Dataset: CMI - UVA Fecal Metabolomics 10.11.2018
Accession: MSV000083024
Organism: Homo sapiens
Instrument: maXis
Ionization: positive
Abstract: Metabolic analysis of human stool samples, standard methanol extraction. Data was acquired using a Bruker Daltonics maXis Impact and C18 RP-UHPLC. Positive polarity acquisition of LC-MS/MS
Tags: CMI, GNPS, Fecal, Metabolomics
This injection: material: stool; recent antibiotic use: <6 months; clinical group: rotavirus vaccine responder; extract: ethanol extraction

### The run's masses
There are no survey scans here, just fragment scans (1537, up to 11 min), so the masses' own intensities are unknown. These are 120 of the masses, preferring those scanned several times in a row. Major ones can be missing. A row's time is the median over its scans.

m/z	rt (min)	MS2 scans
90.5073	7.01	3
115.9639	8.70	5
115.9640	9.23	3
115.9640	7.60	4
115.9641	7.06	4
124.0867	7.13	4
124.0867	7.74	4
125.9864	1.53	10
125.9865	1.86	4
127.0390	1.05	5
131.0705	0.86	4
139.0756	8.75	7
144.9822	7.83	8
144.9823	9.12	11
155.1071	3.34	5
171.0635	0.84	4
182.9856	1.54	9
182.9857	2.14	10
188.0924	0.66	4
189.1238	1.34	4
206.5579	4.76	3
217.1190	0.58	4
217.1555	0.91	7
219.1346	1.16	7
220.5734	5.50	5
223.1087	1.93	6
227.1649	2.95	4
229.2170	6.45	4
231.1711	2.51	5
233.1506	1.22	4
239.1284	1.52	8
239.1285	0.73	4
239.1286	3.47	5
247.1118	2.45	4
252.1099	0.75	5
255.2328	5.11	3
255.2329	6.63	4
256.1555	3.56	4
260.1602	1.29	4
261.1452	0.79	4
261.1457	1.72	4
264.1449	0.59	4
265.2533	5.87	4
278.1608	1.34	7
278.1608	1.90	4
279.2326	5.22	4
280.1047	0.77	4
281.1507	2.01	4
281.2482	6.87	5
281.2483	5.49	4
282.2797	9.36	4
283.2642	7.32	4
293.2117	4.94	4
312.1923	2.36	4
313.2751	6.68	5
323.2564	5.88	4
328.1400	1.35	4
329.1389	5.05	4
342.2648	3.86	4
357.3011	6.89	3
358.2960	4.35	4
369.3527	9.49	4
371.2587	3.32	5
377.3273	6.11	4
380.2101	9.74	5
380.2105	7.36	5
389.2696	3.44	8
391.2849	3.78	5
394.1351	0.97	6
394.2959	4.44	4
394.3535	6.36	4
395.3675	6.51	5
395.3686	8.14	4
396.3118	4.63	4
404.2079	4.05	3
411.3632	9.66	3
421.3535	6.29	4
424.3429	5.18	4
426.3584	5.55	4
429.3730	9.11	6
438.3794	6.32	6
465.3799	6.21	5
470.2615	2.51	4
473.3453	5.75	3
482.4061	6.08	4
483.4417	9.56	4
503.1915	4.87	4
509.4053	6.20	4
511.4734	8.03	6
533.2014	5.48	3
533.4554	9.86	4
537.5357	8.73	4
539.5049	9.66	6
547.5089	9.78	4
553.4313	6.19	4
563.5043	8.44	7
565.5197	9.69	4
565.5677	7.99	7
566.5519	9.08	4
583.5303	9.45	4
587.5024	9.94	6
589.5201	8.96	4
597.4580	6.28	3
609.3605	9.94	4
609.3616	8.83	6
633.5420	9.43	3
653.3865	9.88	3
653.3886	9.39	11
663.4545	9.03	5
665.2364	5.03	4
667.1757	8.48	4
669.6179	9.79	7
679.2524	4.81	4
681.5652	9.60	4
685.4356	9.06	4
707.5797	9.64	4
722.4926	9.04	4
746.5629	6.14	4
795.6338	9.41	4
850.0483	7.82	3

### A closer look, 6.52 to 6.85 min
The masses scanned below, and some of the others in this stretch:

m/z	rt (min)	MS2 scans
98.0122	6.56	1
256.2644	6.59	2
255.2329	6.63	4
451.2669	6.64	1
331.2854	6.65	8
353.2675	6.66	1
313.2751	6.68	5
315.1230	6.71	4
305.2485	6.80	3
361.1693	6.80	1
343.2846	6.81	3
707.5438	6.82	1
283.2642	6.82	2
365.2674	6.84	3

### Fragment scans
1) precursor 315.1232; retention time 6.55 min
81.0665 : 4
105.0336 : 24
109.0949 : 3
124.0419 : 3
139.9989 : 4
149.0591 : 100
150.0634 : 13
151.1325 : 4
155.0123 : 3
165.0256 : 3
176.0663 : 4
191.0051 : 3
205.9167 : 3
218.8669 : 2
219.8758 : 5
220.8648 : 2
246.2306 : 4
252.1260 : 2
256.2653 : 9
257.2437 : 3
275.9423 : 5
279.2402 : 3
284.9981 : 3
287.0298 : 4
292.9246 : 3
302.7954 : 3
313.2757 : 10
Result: Tentatively Diethylene glycol dibenzoate, O=C(OCCOCCOC(=O)c1ccccc1)c1ccccc1 (C18H18O5, [M+H]+). This scan alone may not settle the call.
Possible structures for C18H18O5 [M+H]+ (probability):
  Diethylene glycol dibenzoate, O=C(OCCOCCOC(=O)c1ccccc1)c1ccccc1, p=57%
  something else, p=43%

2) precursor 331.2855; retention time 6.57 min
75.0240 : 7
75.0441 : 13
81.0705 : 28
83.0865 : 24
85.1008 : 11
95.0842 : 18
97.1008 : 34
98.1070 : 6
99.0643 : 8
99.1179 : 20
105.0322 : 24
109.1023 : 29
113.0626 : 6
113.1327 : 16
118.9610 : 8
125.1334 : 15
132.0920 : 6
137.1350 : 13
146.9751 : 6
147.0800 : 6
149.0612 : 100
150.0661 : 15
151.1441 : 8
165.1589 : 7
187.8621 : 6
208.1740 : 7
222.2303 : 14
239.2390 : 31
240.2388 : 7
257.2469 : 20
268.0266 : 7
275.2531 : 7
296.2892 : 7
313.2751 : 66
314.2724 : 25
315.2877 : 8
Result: Losses from the precursor: H2O to 313.2751. Composition C19H39O4+; not identified further. This scan alone may not settle the call.

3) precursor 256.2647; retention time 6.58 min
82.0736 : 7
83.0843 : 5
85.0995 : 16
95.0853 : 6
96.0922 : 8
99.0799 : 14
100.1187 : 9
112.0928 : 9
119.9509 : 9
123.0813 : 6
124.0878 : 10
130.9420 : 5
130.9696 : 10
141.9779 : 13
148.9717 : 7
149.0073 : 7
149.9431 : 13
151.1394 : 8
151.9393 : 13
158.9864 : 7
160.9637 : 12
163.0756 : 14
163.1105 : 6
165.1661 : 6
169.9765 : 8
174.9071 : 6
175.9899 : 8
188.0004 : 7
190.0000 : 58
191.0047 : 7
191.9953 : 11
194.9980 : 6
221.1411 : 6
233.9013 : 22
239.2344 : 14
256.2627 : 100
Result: Tentative composition C16H34NO+. This scan alone may not settle the call. Some main peaks are unassigned, so the spectrum may be mixed.

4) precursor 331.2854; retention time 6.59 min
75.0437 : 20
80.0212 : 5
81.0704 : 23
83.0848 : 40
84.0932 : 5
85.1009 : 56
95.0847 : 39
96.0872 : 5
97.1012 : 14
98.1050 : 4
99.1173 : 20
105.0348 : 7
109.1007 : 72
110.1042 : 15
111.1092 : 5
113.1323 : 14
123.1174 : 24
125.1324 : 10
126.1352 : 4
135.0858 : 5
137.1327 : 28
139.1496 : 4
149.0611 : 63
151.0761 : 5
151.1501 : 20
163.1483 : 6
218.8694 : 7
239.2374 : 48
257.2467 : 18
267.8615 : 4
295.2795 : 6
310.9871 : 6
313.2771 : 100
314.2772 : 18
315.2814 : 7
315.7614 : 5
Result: Assigned product ions: 239.2374 C16H31O+, 109.1007 C8H13+, 85.1009 C6H13+. Composition C19H39O4+; not identified further. Likely class: Glycerolipids.

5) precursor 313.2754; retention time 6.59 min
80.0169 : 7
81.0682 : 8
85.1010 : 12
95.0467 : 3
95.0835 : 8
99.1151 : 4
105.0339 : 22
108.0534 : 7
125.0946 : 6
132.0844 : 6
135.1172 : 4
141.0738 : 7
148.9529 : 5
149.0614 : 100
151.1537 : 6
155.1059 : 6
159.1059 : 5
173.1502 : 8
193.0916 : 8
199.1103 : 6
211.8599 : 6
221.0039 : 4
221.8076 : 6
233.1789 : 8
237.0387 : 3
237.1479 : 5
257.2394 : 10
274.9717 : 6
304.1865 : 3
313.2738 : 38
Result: Composition C19H37O3+; not identified further. This scan alone may not settle the call. Some main peaks are unassigned, so the spectrum may be mixed.

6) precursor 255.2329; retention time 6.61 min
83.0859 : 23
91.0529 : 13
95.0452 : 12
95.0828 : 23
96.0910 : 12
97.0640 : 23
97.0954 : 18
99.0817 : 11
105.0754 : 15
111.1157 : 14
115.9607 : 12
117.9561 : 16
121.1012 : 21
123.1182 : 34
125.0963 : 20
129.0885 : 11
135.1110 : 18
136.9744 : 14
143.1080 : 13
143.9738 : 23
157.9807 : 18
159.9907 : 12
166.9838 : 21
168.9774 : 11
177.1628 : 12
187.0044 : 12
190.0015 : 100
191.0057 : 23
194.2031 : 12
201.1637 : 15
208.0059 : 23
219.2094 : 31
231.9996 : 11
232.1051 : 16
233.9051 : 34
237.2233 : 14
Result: Composition C16H31O2+; not identified further. This scan alone may not settle the call. Some main peaks are unassigned, so the spectrum may be mixed.

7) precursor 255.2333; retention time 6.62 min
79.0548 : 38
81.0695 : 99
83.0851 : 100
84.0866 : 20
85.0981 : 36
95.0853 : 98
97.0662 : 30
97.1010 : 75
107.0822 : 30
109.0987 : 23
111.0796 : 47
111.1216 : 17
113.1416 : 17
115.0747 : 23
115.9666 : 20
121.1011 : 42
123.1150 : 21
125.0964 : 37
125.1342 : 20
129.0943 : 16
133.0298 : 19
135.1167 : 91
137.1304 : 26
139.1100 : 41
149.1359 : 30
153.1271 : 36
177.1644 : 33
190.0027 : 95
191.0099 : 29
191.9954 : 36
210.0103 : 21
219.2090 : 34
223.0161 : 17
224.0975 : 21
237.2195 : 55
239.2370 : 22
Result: Fragments: 83.0851 C6H11+, 81.0695 C6H9+. Composition C16H31O2+; not identified further.

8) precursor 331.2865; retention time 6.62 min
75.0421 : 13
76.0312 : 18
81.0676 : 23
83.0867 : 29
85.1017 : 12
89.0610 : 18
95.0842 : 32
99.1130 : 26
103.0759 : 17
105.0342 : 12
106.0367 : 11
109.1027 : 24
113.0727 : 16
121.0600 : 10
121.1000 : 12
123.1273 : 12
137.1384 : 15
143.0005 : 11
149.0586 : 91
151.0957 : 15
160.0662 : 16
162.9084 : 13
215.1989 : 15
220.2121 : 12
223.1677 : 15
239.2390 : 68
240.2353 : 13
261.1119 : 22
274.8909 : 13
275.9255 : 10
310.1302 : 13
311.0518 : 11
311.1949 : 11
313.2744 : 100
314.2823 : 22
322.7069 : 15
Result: Losses from the precursor: H2O to 313.2744. Low-mass fragments fit 103.0759 C5H11O2+, 85.1017 C6H13+.

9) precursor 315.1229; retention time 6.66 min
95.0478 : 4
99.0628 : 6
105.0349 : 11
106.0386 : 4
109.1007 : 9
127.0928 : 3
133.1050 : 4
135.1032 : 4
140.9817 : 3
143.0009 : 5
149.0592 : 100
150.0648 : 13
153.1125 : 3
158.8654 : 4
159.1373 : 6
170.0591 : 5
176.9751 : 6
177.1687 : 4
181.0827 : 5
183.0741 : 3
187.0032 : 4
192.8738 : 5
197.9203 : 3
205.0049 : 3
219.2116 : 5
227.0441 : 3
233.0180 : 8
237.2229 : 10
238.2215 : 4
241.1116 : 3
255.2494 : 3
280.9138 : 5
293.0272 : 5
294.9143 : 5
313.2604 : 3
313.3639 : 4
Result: Tentatively Diethylene glycol dibenzoate, O=C(OCCOCCOC(=O)c1ccccc1)c1ccccc1 (C18H18O5, [M+H]+). This scan alone may not settle the call.
Possible structures for C18H18O5 [M+H]+ (probability):
  Diethylene glycol dibenzoate, O=C(OCCOCCOC(=O)c1ccccc1)c1ccccc1, p=53%
  something else, p=47%

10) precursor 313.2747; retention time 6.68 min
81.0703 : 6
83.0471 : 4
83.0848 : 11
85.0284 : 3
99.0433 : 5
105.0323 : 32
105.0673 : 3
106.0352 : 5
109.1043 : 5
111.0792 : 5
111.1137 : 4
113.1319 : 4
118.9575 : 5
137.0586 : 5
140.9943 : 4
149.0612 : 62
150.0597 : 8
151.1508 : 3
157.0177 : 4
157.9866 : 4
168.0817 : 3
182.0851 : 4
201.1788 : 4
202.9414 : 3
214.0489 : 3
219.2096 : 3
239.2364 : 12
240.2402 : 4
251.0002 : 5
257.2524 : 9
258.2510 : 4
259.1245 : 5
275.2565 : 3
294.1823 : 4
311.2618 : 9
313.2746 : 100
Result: Assigned product ions: 239.2364 C16H31O+, 113.1319 C8H17+, 99.0433 C5H7O2+, 85.0284 C4H5O2+, 83.0848 C6H11+, 81.0703 C6H9+. Tentative composition C19H37O3+.

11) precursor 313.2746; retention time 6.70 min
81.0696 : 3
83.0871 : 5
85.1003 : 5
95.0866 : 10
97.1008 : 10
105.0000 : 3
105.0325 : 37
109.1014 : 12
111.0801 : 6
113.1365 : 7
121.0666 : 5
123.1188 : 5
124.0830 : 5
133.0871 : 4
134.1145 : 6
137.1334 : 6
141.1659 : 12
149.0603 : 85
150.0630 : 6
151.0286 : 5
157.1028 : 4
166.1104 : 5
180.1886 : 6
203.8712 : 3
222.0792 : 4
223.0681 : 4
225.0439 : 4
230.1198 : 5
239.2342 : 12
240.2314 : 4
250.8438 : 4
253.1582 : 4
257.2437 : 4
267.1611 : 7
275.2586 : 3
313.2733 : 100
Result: Assigned ions: 137.1334 C10H17+, 111.0801 C7H11O+, 109.1014 C8H13+, 97.1008 C7H13+. Likely formula C19H36O3 ([M+H]+, ion C19H37O3+).

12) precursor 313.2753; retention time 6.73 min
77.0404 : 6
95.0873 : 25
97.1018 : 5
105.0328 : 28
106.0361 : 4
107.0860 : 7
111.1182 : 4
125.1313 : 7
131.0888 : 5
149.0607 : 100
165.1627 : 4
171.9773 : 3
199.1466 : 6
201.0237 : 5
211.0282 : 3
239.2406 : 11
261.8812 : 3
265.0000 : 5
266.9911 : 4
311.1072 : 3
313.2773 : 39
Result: Tentative composition C19H37O3+. This scan alone may not settle the call.

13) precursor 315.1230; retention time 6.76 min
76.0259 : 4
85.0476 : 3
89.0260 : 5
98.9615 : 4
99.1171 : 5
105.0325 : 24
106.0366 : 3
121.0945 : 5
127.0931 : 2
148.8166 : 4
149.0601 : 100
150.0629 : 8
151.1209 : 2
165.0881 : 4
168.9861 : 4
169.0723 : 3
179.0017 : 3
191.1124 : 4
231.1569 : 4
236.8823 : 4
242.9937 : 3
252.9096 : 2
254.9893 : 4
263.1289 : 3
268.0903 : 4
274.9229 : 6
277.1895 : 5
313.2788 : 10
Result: [M+H]+ of C18H18O5, probably Diethylene glycol dibenzoate, O=C(OCCOCCOC(=O)c1ccccc1)c1ccccc1. This scan alone may not settle the call.
Possible structures for C18H18O5 [M+H]+ (probability):
  Diethylene glycol dibenzoate, O=C(OCCOCCOC(=O)c1ccccc1)c1ccccc1, p=87%
  something else, p=13%

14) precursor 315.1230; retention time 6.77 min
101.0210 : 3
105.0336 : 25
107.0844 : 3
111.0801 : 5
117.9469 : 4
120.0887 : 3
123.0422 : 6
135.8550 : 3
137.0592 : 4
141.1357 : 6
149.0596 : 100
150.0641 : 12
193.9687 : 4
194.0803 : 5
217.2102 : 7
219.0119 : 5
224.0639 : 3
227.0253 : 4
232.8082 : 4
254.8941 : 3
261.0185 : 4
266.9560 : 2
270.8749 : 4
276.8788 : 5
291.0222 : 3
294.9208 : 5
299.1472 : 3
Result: [M+H]+ of C18H18O5, probably Diethylene glycol dibenzoate, O=C(OCCOCCOC(=O)c1ccccc1)c1ccccc1. This scan alone may not settle the call.
Possible structures for C18H18O5 [M+H]+ (probability):
  Diethylene glycol dibenzoate, O=C(OCCOCCOC(=O)c1ccccc1)c1ccccc1, p=87%
  something else, p=13%

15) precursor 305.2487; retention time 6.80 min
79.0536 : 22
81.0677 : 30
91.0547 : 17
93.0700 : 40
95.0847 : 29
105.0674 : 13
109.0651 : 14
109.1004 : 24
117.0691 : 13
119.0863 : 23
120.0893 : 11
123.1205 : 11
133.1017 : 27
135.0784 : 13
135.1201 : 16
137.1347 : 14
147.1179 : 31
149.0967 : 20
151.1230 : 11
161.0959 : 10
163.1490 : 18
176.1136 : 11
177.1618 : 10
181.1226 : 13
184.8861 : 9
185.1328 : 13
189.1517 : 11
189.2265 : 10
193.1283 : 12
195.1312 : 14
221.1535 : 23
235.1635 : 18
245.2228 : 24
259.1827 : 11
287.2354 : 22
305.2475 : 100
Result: Assigned product ions: 147.1179 C11H15+, 93.0700 C7H9+. Composition C20H33O2+; not identified further.

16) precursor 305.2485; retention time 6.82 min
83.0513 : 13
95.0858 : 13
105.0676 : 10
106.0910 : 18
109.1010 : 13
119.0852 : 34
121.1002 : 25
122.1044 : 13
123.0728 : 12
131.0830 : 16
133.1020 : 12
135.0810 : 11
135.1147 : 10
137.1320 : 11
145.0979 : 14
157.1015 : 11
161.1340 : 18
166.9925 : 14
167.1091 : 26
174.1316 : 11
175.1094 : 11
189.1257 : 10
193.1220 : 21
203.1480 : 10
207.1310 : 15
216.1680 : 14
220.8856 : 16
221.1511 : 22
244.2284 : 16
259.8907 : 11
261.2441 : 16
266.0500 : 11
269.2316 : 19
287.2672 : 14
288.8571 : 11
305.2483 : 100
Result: Assigned ions: 193.1220 C12H17O2+, 135.0810 C9H11O+, 133.1020 C10H13+, 119.0852 C9H11+, 109.1010 C8H13+, 95.0858 C7H11+. Composition C20H33O2+; not identified further. Some main peaks are unassigned, so the spectrum may be mixed.

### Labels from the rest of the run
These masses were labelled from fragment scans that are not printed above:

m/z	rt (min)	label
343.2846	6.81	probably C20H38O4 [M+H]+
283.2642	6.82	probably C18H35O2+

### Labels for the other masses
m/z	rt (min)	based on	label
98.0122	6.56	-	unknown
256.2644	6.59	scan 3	tentatively C16H34NO+ (the spectrum may be mixed)
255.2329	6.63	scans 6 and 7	probably C16H31O2+ (the spectrum may be mixed)
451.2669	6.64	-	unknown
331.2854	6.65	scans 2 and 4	probably C19H39O4+
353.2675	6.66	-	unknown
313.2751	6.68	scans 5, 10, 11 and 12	probably C19H36O3 [M+H]+
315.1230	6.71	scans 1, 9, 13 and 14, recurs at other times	likely Diethylene glycol dibenzoate, C18H18O5 [M+H]+, usually a lab contaminant (perhaps background, or a peak's tail)
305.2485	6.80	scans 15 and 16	probably C20H33O2+
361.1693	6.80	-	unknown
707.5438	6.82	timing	probably [2M+Na]+ of the molecule that gives 343.2846 (C20H38O4)
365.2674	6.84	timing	probably [M+Na]+ of the molecule that gives 343.2846 (C20H38O4)

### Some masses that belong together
- At 6.81 min, 3 masses probably come from one molecule, C20H38O4: 343.2846 [M+H]+, 365.2674 [M+Na]+ and 707.5438 [2M+Na]+.